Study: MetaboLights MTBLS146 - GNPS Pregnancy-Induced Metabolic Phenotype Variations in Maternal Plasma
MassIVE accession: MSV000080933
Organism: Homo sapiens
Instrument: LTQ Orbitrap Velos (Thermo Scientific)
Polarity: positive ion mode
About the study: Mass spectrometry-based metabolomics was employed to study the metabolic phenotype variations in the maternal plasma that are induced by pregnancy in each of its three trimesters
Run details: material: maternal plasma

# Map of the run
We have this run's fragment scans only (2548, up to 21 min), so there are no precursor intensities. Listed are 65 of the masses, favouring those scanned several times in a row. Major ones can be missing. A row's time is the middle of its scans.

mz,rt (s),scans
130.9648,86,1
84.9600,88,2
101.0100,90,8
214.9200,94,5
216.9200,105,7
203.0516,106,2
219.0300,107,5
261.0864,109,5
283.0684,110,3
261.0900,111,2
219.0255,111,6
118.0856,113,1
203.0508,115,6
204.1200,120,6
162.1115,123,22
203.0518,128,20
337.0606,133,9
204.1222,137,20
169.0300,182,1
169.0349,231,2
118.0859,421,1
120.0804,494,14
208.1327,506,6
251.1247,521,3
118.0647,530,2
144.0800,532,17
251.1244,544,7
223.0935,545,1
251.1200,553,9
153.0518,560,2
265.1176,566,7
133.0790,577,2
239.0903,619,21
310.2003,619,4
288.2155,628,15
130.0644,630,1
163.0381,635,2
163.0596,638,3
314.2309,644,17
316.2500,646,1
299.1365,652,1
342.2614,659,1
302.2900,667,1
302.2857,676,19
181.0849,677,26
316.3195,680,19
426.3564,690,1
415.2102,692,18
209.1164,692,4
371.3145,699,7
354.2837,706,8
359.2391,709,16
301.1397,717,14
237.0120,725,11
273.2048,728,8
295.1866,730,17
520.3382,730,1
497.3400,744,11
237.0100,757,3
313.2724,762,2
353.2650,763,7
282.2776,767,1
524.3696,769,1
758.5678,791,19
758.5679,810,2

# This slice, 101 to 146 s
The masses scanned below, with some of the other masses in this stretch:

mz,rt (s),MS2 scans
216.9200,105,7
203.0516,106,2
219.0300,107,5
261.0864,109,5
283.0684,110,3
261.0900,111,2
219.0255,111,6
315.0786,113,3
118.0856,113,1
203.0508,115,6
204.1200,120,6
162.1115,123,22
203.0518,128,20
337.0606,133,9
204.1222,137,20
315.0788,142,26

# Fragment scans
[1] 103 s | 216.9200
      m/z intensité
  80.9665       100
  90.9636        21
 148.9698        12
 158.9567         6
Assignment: Reads as inorganic or metal-containing ion.

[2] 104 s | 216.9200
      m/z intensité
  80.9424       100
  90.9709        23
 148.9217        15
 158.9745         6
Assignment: Reads as inorganic or metal-containing ion.

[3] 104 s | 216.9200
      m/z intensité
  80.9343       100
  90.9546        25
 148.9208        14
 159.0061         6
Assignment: Reads as inorganic or metal-containing ion. This scan alone may not settle the call.

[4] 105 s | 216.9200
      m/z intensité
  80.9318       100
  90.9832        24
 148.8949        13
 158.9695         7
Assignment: Reads as inorganic or metal-containing ion. This scan alone may not settle the call.

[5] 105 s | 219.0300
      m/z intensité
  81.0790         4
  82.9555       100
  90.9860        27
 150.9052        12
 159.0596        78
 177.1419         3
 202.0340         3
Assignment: Reads as inorganic or metal-containing ion. This scan alone may not settle the call.

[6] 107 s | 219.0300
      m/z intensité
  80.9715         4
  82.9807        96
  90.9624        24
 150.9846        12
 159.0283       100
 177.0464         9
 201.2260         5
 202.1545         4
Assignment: Reads as inorganic or metal-containing ion. This scan alone may not settle the call.

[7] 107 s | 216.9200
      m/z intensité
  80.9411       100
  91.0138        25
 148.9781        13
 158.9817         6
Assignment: Reads as inorganic or metal-containing ion.

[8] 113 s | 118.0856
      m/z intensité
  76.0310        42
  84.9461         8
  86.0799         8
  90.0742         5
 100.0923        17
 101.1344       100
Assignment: Best ion formula, uncertain: C5H12NO2+. Some main peaks are unassigned, so the spectrum may be mixed.

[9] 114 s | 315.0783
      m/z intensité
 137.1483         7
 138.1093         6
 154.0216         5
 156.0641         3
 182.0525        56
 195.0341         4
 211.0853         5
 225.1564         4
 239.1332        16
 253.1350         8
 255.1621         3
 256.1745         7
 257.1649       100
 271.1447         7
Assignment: Ion formula C10H16N2NaO8+; adduct and structure open. This scan alone may not settle the call. Some main peaks are unassigned, so the spectrum may be mixed.

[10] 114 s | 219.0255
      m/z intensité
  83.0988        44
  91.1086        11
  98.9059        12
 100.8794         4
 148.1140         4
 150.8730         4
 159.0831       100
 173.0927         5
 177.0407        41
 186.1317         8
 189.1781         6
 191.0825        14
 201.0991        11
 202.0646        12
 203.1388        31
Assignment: Reads as inorganic or metal-containing ion. This scan alone may not settle the call.

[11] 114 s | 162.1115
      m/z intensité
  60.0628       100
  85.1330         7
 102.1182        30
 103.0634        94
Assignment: Best ion formula, uncertain: C7H16NO3+. This scan alone may not settle the call. Some main peaks are unassigned, so the spectrum may be mixed.

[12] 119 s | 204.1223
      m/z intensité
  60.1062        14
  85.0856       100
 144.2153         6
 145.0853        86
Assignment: Ion formula C9H18NO4+; adduct and structure open. This scan alone may not settle the call.

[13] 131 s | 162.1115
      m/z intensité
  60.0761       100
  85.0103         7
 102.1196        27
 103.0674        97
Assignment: Best ion formula, uncertain: C7H16NO3+. Some main peaks are unassigned, so the spectrum may be mixed.

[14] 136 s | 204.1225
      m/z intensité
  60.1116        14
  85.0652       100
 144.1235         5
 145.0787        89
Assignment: Ion formula C9H18NO4+; adduct and structure open. This scan alone may not settle the call. Some main peaks are unassigned, so the spectrum may be mixed.

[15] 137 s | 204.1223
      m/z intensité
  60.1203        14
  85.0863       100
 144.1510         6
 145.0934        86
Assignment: Ion formula C9H18NO4+; adduct and structure open. This scan alone may not settle the call. Some main peaks are unassigned, so the spectrum may be mixed.

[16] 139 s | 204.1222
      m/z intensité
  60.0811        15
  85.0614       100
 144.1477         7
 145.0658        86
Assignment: Ion formula C9H18NO4+; adduct and structure open. This scan alone may not settle the call. Some main peaks are unassigned, so the spectrum may be mixed.

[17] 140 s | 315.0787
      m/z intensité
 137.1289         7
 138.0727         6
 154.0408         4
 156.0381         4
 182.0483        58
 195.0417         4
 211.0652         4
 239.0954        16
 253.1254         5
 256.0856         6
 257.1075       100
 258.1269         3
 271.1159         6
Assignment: Best ion formula, uncertain: C10H16N2NaO8+. This scan alone may not settle the call. Some main peaks are unassigned, so the spectrum may be mixed.

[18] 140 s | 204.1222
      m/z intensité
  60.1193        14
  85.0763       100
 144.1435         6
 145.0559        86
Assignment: Ion formula C9H18NO4+; adduct and structure open. This scan alone may not settle the call. Some main peaks are unassigned, so the spectrum may be mixed.

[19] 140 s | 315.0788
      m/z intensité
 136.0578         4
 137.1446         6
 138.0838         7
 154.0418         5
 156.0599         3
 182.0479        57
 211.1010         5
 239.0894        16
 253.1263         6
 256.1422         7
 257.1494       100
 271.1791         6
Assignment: Best ion formula, uncertain: C10H16N2NaO8+. This scan alone may not settle the call. Some main peaks are unassigned, so the spectrum may be mixed.

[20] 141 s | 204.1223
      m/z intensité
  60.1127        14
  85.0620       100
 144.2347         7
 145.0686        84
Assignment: Ion formula C9H18NO4+; adduct and structure open. This scan alone may not settle the call. Some main peaks are unassigned, so the spectrum may be mixed.

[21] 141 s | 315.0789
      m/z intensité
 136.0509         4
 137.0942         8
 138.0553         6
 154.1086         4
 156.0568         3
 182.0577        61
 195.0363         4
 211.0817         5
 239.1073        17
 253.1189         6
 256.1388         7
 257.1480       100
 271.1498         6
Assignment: Ion formula C10H16N2NaO8+; adduct and structure open. This scan alone may not settle the call. Some main peaks are unassigned, so the spectrum may be mixed.

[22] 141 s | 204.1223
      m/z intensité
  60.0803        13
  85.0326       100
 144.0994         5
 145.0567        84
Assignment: Ion formula C9H18NO4+; adduct and structure open. Some main peaks are unassigned, so the spectrum may be mixed.

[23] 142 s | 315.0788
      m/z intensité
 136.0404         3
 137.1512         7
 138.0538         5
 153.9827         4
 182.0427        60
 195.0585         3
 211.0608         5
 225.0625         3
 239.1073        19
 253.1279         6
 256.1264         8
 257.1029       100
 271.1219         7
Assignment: Best ion formula, uncertain: C10H16N2NaO8+. This scan alone may not settle the call. Some main peaks are unassigned, so the spectrum may be mixed.

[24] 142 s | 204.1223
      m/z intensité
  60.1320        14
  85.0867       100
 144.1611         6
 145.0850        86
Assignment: Ion formula C9H18NO4+; adduct and structure open. This scan alone may not settle the call.

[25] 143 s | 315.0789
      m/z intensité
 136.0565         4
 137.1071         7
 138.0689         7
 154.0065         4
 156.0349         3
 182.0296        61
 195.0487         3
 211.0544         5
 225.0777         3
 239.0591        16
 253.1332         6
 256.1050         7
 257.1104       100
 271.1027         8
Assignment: Ion formula C10H16N2NaO8+; adduct and structure open. This scan alone may not settle the call. Some main peaks are unassigned, so the spectrum may be mixed.

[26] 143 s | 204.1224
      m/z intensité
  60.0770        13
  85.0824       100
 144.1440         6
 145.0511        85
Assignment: Ion formula C9H18NO4+; adduct and structure open. This scan alone may not settle the call. Some main peaks are unassigned, so the spectrum may be mixed.

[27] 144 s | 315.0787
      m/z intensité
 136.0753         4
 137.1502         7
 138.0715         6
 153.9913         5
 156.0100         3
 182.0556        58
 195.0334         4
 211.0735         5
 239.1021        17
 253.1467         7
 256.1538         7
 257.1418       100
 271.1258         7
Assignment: Best ion formula, uncertain: C10H16N2NaO8+. This scan alone may not settle the call. Some main peaks are unassigned, so the spectrum may be mixed.

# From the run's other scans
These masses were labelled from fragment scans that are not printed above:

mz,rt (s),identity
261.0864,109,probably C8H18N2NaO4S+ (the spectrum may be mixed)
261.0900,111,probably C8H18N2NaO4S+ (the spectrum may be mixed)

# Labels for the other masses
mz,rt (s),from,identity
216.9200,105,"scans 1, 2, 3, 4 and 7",probably an inorganic or metal-containing ion
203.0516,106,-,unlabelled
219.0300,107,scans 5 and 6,probably an inorganic or metal-containing ion
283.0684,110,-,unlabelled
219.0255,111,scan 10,probably an inorganic or metal-containing ion
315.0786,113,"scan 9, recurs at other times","probably C10H16N2NaO8+ (the spectrum may be mixed) (perhaps background, or a peak's tail)"
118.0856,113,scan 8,tentatively C5H12NO2+ (the spectrum may be mixed)
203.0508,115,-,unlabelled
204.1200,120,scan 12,probably C9H18NO4+
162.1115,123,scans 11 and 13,tentatively C7H16NO3+ (the spectrum may be mixed)
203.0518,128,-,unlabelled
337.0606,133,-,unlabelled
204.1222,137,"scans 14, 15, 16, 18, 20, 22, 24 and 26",probably C9H18NO4+ (the spectrum may be mixed)
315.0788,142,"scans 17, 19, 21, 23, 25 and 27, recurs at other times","tentatively C10H16N2NaO8+ (the spectrum may be mixed) (perhaps background, or a peak's tail)"